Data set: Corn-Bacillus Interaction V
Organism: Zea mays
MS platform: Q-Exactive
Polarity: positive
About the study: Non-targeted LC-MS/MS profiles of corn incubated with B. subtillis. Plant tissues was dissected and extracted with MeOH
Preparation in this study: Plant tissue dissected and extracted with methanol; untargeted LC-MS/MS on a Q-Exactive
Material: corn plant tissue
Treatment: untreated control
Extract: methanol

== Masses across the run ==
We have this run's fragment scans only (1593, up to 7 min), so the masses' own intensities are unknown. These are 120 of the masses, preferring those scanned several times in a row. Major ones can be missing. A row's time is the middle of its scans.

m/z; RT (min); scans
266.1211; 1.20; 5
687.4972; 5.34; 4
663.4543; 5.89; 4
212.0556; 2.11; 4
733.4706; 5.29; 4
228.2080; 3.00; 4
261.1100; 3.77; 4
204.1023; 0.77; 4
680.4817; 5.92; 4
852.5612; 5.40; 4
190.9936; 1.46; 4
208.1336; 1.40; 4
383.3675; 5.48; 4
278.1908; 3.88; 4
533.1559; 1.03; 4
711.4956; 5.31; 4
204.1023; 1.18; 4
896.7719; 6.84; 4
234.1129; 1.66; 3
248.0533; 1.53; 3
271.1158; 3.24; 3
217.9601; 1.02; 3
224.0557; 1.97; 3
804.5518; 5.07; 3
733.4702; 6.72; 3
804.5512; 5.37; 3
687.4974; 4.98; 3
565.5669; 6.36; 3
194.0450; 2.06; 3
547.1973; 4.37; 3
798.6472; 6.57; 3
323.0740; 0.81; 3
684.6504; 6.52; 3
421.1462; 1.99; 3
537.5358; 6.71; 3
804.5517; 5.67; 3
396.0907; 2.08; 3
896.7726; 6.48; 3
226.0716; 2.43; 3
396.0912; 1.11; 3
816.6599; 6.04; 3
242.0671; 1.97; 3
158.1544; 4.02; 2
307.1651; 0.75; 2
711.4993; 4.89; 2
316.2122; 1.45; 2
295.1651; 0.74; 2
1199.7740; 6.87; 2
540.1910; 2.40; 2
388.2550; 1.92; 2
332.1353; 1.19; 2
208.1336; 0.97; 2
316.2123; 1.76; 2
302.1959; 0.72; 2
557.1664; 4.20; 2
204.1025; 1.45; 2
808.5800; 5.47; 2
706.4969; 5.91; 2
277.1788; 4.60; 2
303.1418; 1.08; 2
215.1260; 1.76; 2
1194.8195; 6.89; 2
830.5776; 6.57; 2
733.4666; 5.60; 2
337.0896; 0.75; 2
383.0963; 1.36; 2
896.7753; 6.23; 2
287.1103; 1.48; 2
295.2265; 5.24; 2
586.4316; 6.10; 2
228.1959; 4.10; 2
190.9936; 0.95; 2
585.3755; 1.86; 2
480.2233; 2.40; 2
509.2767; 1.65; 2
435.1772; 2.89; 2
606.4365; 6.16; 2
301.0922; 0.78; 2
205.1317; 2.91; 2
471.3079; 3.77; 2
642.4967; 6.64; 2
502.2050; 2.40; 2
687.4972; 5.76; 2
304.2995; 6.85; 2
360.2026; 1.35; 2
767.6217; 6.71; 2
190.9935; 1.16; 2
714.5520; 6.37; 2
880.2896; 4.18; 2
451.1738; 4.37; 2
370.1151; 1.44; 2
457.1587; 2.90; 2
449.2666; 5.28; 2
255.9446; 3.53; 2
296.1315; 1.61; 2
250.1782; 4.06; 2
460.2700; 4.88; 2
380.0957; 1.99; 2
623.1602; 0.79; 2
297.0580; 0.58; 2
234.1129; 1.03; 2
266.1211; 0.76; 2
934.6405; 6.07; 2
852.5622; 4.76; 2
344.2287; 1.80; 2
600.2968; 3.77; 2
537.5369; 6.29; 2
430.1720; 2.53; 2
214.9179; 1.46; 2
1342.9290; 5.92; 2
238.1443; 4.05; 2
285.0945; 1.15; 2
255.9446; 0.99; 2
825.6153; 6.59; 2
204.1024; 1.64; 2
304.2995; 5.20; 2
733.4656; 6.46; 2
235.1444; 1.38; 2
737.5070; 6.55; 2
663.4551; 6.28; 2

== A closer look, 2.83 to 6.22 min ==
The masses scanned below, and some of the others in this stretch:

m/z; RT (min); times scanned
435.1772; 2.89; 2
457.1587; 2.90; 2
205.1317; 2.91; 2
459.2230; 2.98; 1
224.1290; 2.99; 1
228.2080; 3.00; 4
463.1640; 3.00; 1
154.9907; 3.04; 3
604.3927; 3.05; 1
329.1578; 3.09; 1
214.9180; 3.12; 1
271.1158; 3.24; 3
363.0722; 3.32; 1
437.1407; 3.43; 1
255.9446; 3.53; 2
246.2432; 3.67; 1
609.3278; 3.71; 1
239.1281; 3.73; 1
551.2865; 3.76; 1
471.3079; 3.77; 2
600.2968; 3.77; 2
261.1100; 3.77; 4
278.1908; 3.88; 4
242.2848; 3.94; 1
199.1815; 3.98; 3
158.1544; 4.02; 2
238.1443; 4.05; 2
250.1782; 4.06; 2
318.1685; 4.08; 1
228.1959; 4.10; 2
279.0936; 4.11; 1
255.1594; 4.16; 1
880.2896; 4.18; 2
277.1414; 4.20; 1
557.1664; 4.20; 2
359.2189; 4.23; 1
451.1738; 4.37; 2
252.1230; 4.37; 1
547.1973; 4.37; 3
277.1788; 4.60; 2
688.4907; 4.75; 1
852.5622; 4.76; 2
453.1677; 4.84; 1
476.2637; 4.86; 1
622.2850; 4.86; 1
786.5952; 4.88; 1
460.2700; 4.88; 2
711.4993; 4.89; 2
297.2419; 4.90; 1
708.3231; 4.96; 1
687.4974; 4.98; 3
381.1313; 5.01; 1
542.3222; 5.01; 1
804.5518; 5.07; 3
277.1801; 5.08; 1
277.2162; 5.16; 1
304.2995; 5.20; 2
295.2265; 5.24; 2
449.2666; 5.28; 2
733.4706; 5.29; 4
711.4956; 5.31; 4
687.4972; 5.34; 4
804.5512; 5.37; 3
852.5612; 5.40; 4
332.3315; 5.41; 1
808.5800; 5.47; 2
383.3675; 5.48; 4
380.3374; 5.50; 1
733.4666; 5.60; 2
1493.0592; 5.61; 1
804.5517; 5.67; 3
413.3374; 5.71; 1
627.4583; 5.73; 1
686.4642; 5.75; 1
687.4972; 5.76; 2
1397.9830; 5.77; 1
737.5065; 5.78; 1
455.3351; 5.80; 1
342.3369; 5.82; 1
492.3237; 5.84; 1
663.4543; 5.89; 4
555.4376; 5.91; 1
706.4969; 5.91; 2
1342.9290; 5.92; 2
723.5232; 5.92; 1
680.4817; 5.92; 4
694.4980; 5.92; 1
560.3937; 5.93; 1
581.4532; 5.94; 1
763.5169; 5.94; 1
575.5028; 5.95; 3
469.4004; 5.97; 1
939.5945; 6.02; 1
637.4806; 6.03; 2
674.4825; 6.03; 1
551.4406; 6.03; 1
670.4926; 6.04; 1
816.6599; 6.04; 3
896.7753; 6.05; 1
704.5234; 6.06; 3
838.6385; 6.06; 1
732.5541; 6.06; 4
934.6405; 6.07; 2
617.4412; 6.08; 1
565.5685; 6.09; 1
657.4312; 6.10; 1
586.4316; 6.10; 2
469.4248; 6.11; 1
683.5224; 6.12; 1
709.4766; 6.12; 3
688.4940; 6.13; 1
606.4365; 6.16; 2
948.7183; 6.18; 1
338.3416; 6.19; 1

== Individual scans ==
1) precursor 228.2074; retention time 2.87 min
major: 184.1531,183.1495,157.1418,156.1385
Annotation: Ion formula probably C12H26N3O+. (p = 0.85).
Annotated peaks: 156.1385 C9H18NO+ (loss of C3H8N2); 183.1495 C10H19N2O+ (loss of C2H7N)

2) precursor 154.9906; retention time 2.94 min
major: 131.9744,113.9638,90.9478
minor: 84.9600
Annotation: Reads as inorganic or metal-containing ion. (p = 0.80)

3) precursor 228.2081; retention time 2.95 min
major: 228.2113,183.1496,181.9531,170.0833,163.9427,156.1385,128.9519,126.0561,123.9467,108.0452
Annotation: Ion formula probably C12H26N3O+. A better scan would help confirm this.

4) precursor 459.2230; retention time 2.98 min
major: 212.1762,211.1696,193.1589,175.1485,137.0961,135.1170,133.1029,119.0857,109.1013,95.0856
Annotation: Tentatively CC1=CC(=O)CC(C)(C)C1CCC(C)OC1OC(COC(=O)CC(=O)O)C(O)C(O)C1O or a related isomer (C22H34O10, [M+H]+). (p = 0.69). Class: Fatty Acyls.
Annotated peaks: 95.0856 C7H11+; 109.1013 C8H13+; 119.0857 C9H11+; 135.1170 C10H15+; 137.0961 C9H13O+; 175.1485 C13H19+; 193.1589 C13H21O+; 211.1696 C13H23O2+

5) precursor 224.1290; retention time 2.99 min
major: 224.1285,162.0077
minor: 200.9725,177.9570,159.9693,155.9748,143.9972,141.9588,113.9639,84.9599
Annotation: Ion formula probably C12H18NO3+. This spectrum alone may not be enough to confirm it.

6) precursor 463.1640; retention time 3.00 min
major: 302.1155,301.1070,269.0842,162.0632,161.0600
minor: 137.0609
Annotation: Ion formula probably C23H27O10+. (p = 0.87).
Annotated peaks: 137.0609 C8H9O2+; 161.0600 C10H9O2+; 301.1070 C17H17O5+ (loss of C6H10O5); 302.1155 C17H18O5+•

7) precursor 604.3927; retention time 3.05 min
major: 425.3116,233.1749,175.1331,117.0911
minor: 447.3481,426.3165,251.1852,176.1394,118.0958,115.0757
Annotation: Ion C27H58NO13+, likely [M+NH4]+ of C27H54O13; structure open. (p = 0.82).
Structure candidates for C27H54O13 [M+NH4]+, most likely first: CC(O)COC(C)COC(C)COC(C)COC(C)COC(C)COC(C)COC1OC(CO)C(O)C(O)C1O (in silico) (0.14); CC(CO)OCC(C)OCC(C)OCC(C)OCC(C)OCC(C)OCC(C)OC1OC(CO)C(O)C(O)C1O (in silico) (0.04); other (0.82)
Annotated peaks: 115.0757 C6H11O2+; 117.0911 C6H13O2+; 175.1331 C9H19O3+; 233.1749 C12H25O4+; 251.1852 C12H27O5+; 425.3116 C21H45O8+ (loss of C6H13NO5)

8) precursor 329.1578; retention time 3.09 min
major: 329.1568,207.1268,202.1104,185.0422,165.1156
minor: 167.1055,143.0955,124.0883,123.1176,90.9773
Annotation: Ion C14H26NaO7+, likely [M+Na]+ of C14H26O7; structure open. (p = 0.87).
Annotated peaks: 123.1176 C9H15+; 167.1055 C8H16NaO2+ (loss of C6H10O5); 185.0422 C6H10NaO5+ (loss of C8H16O2); 329.1568 C14H26NaO7+ precursor

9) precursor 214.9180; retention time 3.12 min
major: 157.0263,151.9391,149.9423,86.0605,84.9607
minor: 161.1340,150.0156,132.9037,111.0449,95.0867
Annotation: Reads as inorganic or metal-containing ion. (p = 0.80)

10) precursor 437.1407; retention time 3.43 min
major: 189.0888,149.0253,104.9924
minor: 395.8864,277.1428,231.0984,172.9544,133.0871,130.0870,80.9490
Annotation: Fragments with one fitting formula: 130.0870 C6H12NO2+.

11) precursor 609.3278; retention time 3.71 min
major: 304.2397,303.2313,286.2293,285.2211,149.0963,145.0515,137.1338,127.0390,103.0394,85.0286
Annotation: The ion is C32H49O11+. (p = 0.92).
Annotated peaks: 85.0286 C4H5O2+; 103.0394 C4H7O3+; 127.0390 C6H7O3+; 149.0963 C10H13O+; 285.2211 C20H29O+; 286.2293 C20H30O+•; 303.2313 C20H31O2+; 304.2397 C20H32O2+•

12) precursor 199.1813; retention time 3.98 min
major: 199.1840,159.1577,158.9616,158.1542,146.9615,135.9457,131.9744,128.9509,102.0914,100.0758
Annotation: The ion is C11H23N2O+. This ion alone may not settle the call. (p = 0.92).
Annotated peaks: 100.0758 C5H10NO+ (loss of C6H13N); 102.0914 C5H12NO+ (loss of C6H11N); 158.1542 C9H20NO+ (loss of C2H3N)

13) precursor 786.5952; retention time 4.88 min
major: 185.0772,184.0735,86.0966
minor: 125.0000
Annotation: The ion is C44H85NO8P+. (p = 1.00).
Annotated peaks: 86.0966 C5H12N+; 125.0000 C2H6O4P+; 184.0735 C5H15NO4P+

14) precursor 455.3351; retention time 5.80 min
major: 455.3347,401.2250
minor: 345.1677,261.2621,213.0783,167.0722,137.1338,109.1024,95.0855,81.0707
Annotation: The ion is C24H48NaO6+. This ion alone may not settle the call.

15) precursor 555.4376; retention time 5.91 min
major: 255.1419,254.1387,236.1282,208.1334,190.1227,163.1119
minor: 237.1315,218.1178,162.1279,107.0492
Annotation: Ion formula probably C31H59N2O6+. (p = 0.57).
Annotated peaks: 107.0492 C7H7O+; 162.1279 C11H16N+; 163.1119 C11H15O+; 190.1227 C12H16NO+; 208.1334 C12H18NO2+; 218.1178 C13H16NO2+; 236.1282 C13H18NO3+; 254.1387 C13H20NO4+

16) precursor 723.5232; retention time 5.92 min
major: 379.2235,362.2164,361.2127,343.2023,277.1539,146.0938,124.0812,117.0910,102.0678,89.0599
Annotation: Fragments with one fitting formula: 89.0599 C4H9O2+. Often a marker: 89.0599 (polyethylene glycol unit); isomers are possible.

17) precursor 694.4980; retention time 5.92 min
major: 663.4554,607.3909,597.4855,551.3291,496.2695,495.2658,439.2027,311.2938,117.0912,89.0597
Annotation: Mass differences fit CH5N to 663.4554. Fragments with one fitting formula: 89.0597 C4H9O2+. Often a marker: 89.0597 (polyethylene glycol unit); isomers are possible.

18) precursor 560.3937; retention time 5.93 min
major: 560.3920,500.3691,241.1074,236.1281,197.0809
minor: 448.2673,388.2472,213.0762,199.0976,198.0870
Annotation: Ion C31H55NNaO6+, likely [M+Na]+ of C31H55NO6; structure open. A better scan would help confirm this. (p = 0.79).
Annotated peaks: 197.0809 C10H13O4+; 199.0976 C10H15O4+; 213.0762 C10H13O5+; 236.1281 C13H18NO3+; 241.1074 C12H17O5+; 388.2472 C21H35NNaO4+ (loss of C10H20O2); 448.2673 C23H39NNaO6+ (loss of C8H16); 500.3691 C29H51NNaO4+ (loss of C2H4O2); 560.3920 C31H55NNaO6+ precursor

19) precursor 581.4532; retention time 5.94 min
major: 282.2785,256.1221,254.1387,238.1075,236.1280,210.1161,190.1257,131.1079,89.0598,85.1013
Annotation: Fragments with one fitting formula: 89.0598 C4H9O2+, 85.1013 C6H13+. Often a marker: 89.0598 (polyethylene glycol unit); isomers are possible.

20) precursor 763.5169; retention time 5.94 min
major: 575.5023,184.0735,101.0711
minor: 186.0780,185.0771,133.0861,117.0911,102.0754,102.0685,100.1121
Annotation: Fragments with one fitting formula: 101.0711 C4H9N2O+, 100.1121 C6H14N+.

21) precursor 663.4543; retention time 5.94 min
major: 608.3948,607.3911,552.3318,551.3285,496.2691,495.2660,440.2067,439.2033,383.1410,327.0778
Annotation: Tris(2,4-di-tert-butylphenyl)phosphate, C42H63O4P, [M+H]+, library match (level 2). SMILES CC(C)(C)c1ccc(OP(=O)(Oc2ccc(C(C)(C)C)cc2C(C)(C)C)Oc2ccc(C(C)(C)C)cc2C(C)(C)C)c(C(C)(C)C)c1.
Annotated peaks: 327.0778 C18H16O4P+; 383.1410 C22H24O4P+; 439.2033 C26H32O4P+; 495.2660 C30H40O4P+ (loss of C12H24); 551.3285 C34H48O4P+ (loss of C8H16); 607.3911 C38H56O4P+ (loss of C4H8)

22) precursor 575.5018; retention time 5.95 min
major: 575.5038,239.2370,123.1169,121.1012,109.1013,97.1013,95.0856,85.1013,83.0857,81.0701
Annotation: Candidate ion formulas, none certain: C37H67O4+, score 0.48. Fragments with one fitting formula: 123.1169 C9H15+, 121.1012 C9H13+, 109.1013 C8H13+, 97.1013 C7H13+, 95.0856 C7H11+, 85.1013 C6H13+, 83.0857 C6H11+, 81.0701 C6H9+.

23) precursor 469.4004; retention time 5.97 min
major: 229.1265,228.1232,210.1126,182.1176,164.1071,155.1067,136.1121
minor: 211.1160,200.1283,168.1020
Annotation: Candidate ion formulas, none certain: C27H53N2O4+, score 0.45. Fragments with one fitting formula: 136.1121 C9H14N+.

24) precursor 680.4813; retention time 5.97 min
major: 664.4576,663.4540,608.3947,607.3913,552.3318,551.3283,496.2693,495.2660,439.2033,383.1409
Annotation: Comes out with scan 21, and the two masses fit one molecule, C42H63O4P, as [M+H]+ there and [M+NH4]+ here. Likely Tris(2,4-di-tert-butylphenyl)phosphate, CC(C)(C)c1ccc(OP(=O)(Oc2ccc(C(C)(C)C)cc2C(C)(C)C)Oc2ccc(C(C)(C)C)cc2C(C)(C)C)c(C(C)(C)C)c1 (C42H63O4P, [M+NH4]+). (p = 0.85). Class: Organic phosphoric acids and derivatives.
Structure candidates for C42H63O4P [M+NH4]+, most likely first: Tris(2,4-di-tert-butylphenyl)phosphate, CC(C)(C)c1ccc(OP(=O)(Oc2ccc(C(C)(C)C)cc2C(C)(C)C)Oc2ccc(C(C)(C)C)cc2C(C)(C)C)c(C(C)(C)C)c1 (0.85); other (0.15)
Annotated peaks: 383.1409 C22H24O4P+; 439.2033 C26H32O4P+; 495.2660 C30H40O4P+ (loss of C12H27N); 551.3283 C34H48O4P+ (loss of C8H19N); 607.3913 C38H56O4P+ (loss of C4H11N); 663.4540 C42H64O4P+ (loss of NH3)

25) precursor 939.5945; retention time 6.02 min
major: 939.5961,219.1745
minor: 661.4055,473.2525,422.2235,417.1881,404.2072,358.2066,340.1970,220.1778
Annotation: Ion C56H84NaO10+, likely [M+Na]+ of C56H84O10; structure open. (p = 0.75).
Structure candidates for C56H84O10 [M+Na]+, most likely first: CC(C)(C)c1cc(CCC(=O)OCC(CO)(COC(=O)CCc2cc(C(C)(C)C)c(O)c(C(C)(C)C)c2)COC(=O)CCc2cc(C(C)(C)C)c(O)c(C(C)(C)C)c2)cc(C(C)(C)C)c1O (0.50); other (0.50)
Annotated peaks: 219.1745 C15H23O+; 404.2072 C19H32O9+•; 661.4055 C39H58NaO7+; 939.5961 C56H84NaO10+ precursor

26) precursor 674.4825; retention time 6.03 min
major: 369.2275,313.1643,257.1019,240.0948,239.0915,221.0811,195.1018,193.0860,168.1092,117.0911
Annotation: Not annotated.

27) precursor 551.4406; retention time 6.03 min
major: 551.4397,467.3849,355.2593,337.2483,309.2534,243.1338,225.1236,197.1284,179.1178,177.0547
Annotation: Ion formula probably C32H59N2O5+. A better scan would help confirm this. (p = 0.72).
Annotated peaks: 177.0547 C10H9O3+; 179.1178 C10H15N2O+; 197.1284 C10H17N2O2+; 225.1236 C11H17N2O3+; 243.1338 C11H19N2O4+; 309.2534 C18H33N2O2+; 337.2483 C19H33N2O3+; 355.2593 C19H35N2O4+ (loss of C13H24O); 467.3849 C27H51N2O4+ (loss of C5H8O); 551.4397 C32H59N2O5+ precursor

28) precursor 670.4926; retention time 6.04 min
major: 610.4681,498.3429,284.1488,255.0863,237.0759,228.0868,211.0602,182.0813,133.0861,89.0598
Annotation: Mass differences fit C2H4O2 to 610.4681. Fragments with one fitting formula: 89.0598 C4H9O2+. Often a marker: 89.0598 (polyethylene glycol unit); isomers are possible.

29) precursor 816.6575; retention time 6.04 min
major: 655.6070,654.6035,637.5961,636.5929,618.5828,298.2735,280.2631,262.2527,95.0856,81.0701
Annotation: Ion C46H90NO10+, likely [M+H]+ of C46H89NO10; structure open. (p = 0.85).
Annotated peaks: 81.0701 C6H9+; 95.0856 C7H11+; 262.2527 C18H32N+; 280.2631 C18H34NO+; 298.2735 C18H36NO2+; 618.5828 C40H76NO3+ (loss of C6H14O7); 636.5929 C40H78NO4+ (loss of C6H12O6); 637.5961 C44H77O2+; 654.6035 C40H80NO5+ (loss of C6H10O5); 655.6070 C44H79O3+

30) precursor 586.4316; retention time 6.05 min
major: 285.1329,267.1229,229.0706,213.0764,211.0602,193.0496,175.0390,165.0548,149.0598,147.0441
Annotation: Ion C32H60NO8+, likely [M+NH4]+ of C32H56O8; structure open. (p = 0.71).
Annotated peaks: 147.0441 C9H7O2+; 149.0598 C9H9O2+; 165.0548 C9H9O3+; 175.0390 C10H7O3+; 193.0496 C10H9O4+; 211.0602 C10H11O5+; 213.0764 C10H13O5+; 229.0706 C10H13O6+; 267.1229 C14H19O5+; 285.1329 C14H21O6+

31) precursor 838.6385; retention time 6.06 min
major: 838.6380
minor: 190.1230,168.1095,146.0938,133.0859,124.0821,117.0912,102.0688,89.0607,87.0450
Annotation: Comes out with scan 29, and the two masses fit one molecule, C46H89NO10, as [M+H]+ there and [M+Na]+ here. From this scan alone: Fragments with one fitting formula: 89.0607 C4H9O2+, 87.0450 C4H7O2+. Often a marker: 89.0607 (polyethylene glycol unit); isomers are possible.

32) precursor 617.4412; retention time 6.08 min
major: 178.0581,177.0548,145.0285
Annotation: Tentatively COc1cc(C=CC(=O)OCC2COC(=O)CCCCCCCCCCCCCCCCCCCCCCCO2)ccc1O or a related isomer (C37H60O7, [M+H]+). (p = 0.51).
Structure candidates, most likely first: COc1cc(C=CC(=O)OCC2COC(=O)CCCCCCCCCCCCCCCCCCCCCCCO2)ccc1O as [M+H]+ (0.32); COc1cc(C=CC(=O)OCCCCCCCCCCCCCCCCCCCCCCCC(=O)OCC(O)CO)ccc1O as [M+H-H2O]+ (0.09); other (0.59)
Annotated peaks: 145.0285 C9H5O2+; 177.0548 C10H9O3+

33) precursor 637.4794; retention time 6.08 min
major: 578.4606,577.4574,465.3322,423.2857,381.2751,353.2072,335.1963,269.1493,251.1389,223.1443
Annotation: Mass differences fit C2H4O2 to 577.4574.

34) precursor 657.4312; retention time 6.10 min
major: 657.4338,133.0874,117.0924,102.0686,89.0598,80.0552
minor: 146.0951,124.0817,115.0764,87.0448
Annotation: Fragments with one fitting formula: 115.0764 C6H11O2+, 89.0598 C4H9O2+, 87.0448 C4H7O2+. Often a marker: 89.0598 (polyethylene glycol unit); isomers are possible.

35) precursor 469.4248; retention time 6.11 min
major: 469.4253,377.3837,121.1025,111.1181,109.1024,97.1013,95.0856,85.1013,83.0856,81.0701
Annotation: Probably MG 26:1, C29H56O4, as [M+H]+. A better scan would help confirm this. (p = 0.79).
Annotated peaks: 81.0701 C6H9+; 83.0856 C6H11+; 85.1013 C6H13+; 95.0856 C7H11+; 97.1013 C7H13+; 469.4253 C29H57O4+ precursor

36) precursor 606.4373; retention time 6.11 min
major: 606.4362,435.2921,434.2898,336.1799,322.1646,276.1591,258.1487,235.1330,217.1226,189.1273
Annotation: Unassigned.

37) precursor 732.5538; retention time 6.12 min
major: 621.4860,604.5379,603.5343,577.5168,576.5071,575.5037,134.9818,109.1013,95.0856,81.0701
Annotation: Ion C40H79NO8P+, likely [M+H]+ of C40H78NO8P; structure open. (p = 0.74).
Structure candidates for C40H75O8P [M+NH4]+, most likely first: CCCCCC=CCC=CCCCCCCCC(=O)OC(COC(=O)CCCCCCCCCCCCCCC)COP(=O)(O)OCCC (0.10); CCCCCC=CCC=CCCCCCCCCCC(=O)OC(COC(=O)CCCCCCCCCCCCCCC)COP(=O)(O)OC (0.04); CCCCCCCCC=CCCCCCCCC(=O)OCC(COP(=O)(O)OC)OC(=O)CCCCCCCC=CCCCCCCCC (0.04); other (0.82)
Annotated peaks: 81.0701 C6H9+; 95.0856 C7H11+; 109.1013 C8H13+; 575.5037 C37H67O4+; 577.5168 C37H69O4+ (loss of C3H10NO4P); 603.5343 C39H71O4+; 621.4860 C34H70O7P+ (loss of C6H9NO)

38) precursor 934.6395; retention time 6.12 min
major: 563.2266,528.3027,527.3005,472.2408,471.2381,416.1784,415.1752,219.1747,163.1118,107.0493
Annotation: Appears at about the same time as scan 25, and together they fit one molecule, C56H84O10, as [M+Na]+ there and [M+NH4]+ here. Likely CC(C)(C)c1cc(CCC(=O)OCC(CO)(COC(=O)CCc2cc(C(C)(C)C)c(O)c(C(C)(C)C)c2)COC(=O)CCc2cc(C(C)(C)C)c(O)c(C(C)(C)C)c2)cc(C(C)(C)C)c1O (C56H84O10, [M+NH4]+). (p = 0.74).
Structure candidates for C56H84O10 [M+NH4]+, most likely first: CC(C)(C)c1cc(CCC(=O)OCC(CO)(COC(=O)CCc2cc(C(C)(C)C)c(O)c(C(C)(C)C)c2)COC(=O)CCc2cc(C(C)(C)C)c(O)c(C(C)(C)C)c2)cc(C(C)(C)C)c1O (0.74); other (0.26)
Annotated peaks: 107.0493 C7H7O+ hydroxybenzyl; 163.1118 C11H15O+; 219.1747 C15H23O+ from *Cc1cc(C(C)(C)C)c(O)c(C(C)(C)C)c1; 415.1752 C23H27O7+; 471.2381 C27H35O7+; 527.3005 C31H43O7+

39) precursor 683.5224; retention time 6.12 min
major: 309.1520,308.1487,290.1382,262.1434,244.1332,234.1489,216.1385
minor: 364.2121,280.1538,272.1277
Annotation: Ion formula probably C38H71N2O8+. (p = 0.58).
Annotated peaks: 216.1385 C14H18NO+; 234.1489 C14H20NO2+; 244.1332 C15H18NO2+; 262.1434 C15H20NO3+; 272.1277 C16H18NO3+; 280.1538 C15H22NO4+; 290.1382 C16H20NO4+; 308.1487 C16H22NO5+; 364.2121 C20H30NO5+

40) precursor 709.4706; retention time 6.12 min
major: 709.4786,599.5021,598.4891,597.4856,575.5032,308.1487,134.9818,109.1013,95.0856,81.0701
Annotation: Fragments with one fitting formula: 109.1013 C8H13+, 95.0856 C7H11+, 81.0701 C6H9+.

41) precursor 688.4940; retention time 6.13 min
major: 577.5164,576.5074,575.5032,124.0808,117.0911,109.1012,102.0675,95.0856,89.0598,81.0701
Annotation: Ion formula probably C37H71NO8P+. A better scan would help confirm this. (p = 0.89).
Annotated peaks: 81.0701 C6H9+; 95.0856 C7H11+; 109.1012 C8H13+; 117.0911 C6H13O2+

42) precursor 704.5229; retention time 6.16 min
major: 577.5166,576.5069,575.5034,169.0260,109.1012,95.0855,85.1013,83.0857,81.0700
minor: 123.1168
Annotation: Ion C38H75NO8P+, likely [M+NH4]+ of C38H71O8P; structure open. (p = 0.97).
Annotated peaks: 81.0700 C6H9+; 83.0857 C6H11+; 85.1013 C6H13+; 95.0855 C7H11+; 109.1012 C8H13+; 123.1168 C9H15+; 169.0260 C4H10O5P+; 575.5034 C37H67O4+; 577.5166 C37H69O4+ (loss of CH6NO4P)

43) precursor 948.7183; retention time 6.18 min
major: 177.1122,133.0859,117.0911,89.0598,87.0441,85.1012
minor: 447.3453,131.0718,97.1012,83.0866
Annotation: Ion C48H102NO16+, likely [M+NH4]+ of C48H98O16; structure open. (p = 0.89).
Structure candidates for C48H98O16 [M+NH4]+, most likely first: CCCCCCCCCCCCCCCCCCOCCOCCOCCOCCOCCOCCOCCOCCOCCOCCOCCOCCOCCOCCOCCO (0.48); other (0.52)
Annotated peaks: 83.0866 C6H11+; 85.1012 C6H13+; 87.0441 C4H7O2+; 89.0598 C4H9O2+; 97.1012 C7H13+; 117.0911 C6H13O2+; 133.0859 C6H13O3+; 177.1122 C8H17O4+; 447.3453 C28H47O4+

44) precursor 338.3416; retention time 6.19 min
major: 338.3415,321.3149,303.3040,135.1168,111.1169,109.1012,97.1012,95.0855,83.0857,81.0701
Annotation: Ion C22H44NO+, likely [M+H]+ of C22H43NO; structure open. (p = 0.98).
Annotated peaks: 81.0701 C6H9+; 83.0857 C6H11+; 95.0855 C7H11+; 97.1012 C7H13+; 109.1012 C8H13+; 111.1169 C8H15+; 135.1168 C10H15+; 303.3040 C22H39+ (loss of H2O + NH3); 321.3149 C22H41O+ (loss of NH3); 338.3415 C22H44NO+ precursor

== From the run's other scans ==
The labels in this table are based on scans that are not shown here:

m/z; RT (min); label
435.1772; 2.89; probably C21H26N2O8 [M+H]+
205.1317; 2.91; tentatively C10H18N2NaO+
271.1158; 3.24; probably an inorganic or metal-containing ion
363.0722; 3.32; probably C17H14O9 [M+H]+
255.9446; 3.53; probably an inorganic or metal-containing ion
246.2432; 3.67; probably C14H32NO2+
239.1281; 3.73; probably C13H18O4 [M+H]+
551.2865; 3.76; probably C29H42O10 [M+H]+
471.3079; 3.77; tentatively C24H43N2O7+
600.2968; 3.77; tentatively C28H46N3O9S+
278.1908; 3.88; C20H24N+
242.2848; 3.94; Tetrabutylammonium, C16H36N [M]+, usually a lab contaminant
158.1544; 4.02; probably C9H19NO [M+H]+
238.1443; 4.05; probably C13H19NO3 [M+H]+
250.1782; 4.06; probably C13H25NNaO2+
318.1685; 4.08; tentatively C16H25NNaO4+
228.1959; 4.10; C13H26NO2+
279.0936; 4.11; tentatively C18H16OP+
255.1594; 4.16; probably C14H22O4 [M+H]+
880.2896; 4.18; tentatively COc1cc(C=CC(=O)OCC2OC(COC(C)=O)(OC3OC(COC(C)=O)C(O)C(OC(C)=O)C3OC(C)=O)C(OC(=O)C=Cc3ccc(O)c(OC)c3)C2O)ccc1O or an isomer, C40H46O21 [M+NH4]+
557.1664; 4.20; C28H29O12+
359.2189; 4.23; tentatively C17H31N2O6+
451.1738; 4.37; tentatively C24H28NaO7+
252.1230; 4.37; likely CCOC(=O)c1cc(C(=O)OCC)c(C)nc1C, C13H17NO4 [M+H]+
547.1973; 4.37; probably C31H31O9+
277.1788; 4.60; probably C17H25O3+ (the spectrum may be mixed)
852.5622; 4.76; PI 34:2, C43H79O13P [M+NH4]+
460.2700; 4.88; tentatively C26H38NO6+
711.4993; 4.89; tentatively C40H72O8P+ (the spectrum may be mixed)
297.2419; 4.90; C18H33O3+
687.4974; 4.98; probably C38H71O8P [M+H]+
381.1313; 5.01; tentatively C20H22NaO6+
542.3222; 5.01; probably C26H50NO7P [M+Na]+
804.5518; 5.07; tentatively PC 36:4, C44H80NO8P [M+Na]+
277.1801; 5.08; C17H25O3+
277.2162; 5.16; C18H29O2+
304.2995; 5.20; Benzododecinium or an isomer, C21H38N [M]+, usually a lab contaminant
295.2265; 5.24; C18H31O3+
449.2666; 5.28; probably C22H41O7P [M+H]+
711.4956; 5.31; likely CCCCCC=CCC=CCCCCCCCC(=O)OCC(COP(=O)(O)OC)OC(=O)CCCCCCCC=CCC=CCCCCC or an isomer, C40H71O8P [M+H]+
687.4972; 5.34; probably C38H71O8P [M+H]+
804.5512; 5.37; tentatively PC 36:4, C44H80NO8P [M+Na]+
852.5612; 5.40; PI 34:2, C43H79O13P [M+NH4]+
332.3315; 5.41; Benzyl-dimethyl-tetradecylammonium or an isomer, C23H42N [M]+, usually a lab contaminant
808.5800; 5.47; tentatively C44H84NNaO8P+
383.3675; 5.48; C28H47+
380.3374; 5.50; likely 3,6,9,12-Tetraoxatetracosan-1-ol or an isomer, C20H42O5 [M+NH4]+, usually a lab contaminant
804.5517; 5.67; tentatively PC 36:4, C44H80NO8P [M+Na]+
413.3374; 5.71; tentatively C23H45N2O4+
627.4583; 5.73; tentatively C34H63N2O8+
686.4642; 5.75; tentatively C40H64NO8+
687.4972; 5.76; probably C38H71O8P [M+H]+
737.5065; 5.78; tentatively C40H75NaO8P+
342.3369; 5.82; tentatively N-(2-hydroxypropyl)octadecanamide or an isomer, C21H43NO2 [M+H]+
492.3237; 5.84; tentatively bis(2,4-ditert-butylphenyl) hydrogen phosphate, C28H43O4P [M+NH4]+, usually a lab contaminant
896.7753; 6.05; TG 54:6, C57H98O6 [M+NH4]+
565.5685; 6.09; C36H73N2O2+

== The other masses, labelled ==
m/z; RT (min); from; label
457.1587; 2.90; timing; probably [M+Na]+ of the molecule that gives 435.1772 (C21H26N2O8)
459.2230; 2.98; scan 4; tentatively CC1=CC(=O)CC(C)(C)C1CCC(C)OC1OC(COC(=O)CC(=O)O)C(O)C(O)C1O or an isomer, C22H34O10 [M+H]+
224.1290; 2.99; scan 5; tentatively C12H18NO3+
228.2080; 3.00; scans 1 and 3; tentatively C12H26N3O+
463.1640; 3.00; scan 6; tentatively C23H27O10+
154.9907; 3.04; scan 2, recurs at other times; probably an inorganic or metal-containing ion (perhaps background, or a peak's tail)
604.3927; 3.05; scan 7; probably C27H54O13 [M+NH4]+
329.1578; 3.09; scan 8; probably C14H26O7 [M+Na]+
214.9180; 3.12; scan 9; probably an inorganic or metal-containing ion
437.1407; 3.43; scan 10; not assigned
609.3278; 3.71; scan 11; C32H49O11+
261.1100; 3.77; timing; probably [M+Na]+ of the molecule that gives 239.1281 (C13H18O4)
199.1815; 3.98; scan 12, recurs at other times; probably C11H23N2O+ (perhaps background, or a peak's tail)
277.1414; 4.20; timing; probably [M+Na]+ of the molecule that gives 255.1594 (C14H22O4)
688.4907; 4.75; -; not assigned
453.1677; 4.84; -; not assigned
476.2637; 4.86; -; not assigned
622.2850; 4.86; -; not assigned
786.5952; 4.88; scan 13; C44H85NO8P+
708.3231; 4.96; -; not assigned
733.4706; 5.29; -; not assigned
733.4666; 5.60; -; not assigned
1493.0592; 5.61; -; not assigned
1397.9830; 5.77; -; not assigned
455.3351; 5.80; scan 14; probably C24H48NaO6+
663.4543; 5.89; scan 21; putatively Tris(2,4-di-tert-butylphenyl)phosphate, C42H63O4P [M+H]+, usually a lab contaminant
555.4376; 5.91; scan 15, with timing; probably [M+NH4]+ of the molecule that gives 560.3937 (C31H55NO6)
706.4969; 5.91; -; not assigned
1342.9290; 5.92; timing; probably [2M+NH4]+ of the molecule that gives 663.4543 (putatively Tris(2,4-di-tert-butylphenyl)phosphate), usually a lab contaminant
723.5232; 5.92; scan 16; not assigned
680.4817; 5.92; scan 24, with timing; probably [M+NH4]+ of the molecule that gives 663.4543 (putatively Tris(2,4-di-tert-butylphenyl)phosphate), usually a lab contaminant
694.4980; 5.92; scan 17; not assigned
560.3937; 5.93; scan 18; probably C31H55NO6 [M+Na]+
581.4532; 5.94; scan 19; not assigned
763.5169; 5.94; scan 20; not assigned
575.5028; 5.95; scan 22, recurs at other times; not assigned (perhaps background, or a peak's tail)
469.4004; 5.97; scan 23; not assigned
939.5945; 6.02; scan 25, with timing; probably [M+Na]+ of the molecule that gives 934.6405 (C56H84O10), usually a lab contaminant
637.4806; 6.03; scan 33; not assigned
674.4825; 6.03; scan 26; not assigned
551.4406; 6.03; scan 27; tentatively C32H59N2O5+
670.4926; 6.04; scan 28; not assigned
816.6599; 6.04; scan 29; probably C46H89NO10 [M+H]+
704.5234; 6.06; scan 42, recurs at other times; probably C38H71O8P [M+NH4]+ (perhaps background, or a peak's tail)
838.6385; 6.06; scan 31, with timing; probably [M+Na]+ of the molecule that gives 816.6599 (C46H89NO10)
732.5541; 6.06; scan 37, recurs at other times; probably C40H78NO8P [M+H]+ (perhaps background, or a peak's tail)
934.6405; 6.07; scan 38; likely CC(C)(C)c1cc(CCC(=O)OCC(CO)(COC(=O)CCc2cc(C(C)(C)C)c(O)c(C(C)(C)C)c2)COC(=O)CCc2cc(C(C)(C)C)c(O)c(C(C)(C)C)c2)cc(C(C)(C)C)c1O, C56H84O10 [M+NH4]+, usually a lab contaminant
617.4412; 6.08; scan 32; tentatively COc1cc(C=CC(=O)OCC2COC(=O)CCCCCCCCCCCCCCCCCCCCCCCO2)ccc1O or an isomer, C37H60O7 [M+H]+
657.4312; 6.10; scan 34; not assigned
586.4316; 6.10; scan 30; probably C32H56O8 [M+NH4]+
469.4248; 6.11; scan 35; likely MG 26:1, C29H56O4 [M+H]+
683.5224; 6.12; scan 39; tentatively C38H71N2O8+
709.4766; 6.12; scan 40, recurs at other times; not assigned (perhaps background, or a peak's tail)
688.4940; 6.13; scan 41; tentatively C37H71NO8P+
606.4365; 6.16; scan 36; not assigned
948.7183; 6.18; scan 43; probably C48H98O16 [M+NH4]+
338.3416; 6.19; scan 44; probably C22H43NO [M+H]+

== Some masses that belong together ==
- At 2.89 min, 2 masses probably come from one molecule, C21H26N2O8: 435.1772 [M+H]+ and 457.1587 [M+Na]+.
- At 3.73 min, 2 masses probably come from one molecule, C13H18O4: 239.1281 [M+H]+ and 261.1100 [M+Na]+.
- At 4.16 min, 2 masses probably come from one molecule, C14H22O4: 255.1594 [M+H]+ and 277.1414 [M+Na]+.
- At 5.89 min, 3 masses probably come from one molecule, putatively Tris(2,4-di-tert-butylphenyl)phosphate (C42H63O4P), usually a lab contaminant: 663.4543 [M+H]+, 680.4817 [M+NH4]+ and 1342.9290 [2M+NH4]+.
- At 5.93 min, 2 masses probably come from one molecule, C31H55NO6: 560.3937 [M+Na]+ and 555.4376 [M+NH4]+.
- At 6.04 min, 2 masses probably come from one molecule, C46H89NO10: 816.6599 [M+H]+ and 838.6385 [M+Na]+.
- At 6.07 min, 2 masses probably come from one molecule, likely CC(C)(C)c1cc(CCC(=O)OCC(CO)(COC(=O)CCc2cc(C(C)(C)C)c(O)c(C(C)(C)C)c2)COC(=O)CCc2cc(C(C)(C)C)c(O)c(C(C)(C)C)c2)cc(C(C)(C)C)c1O (C56H84O10), usually a lab contaminant: 934.6405 [M+NH4]+ and 939.5945 [M+Na]+.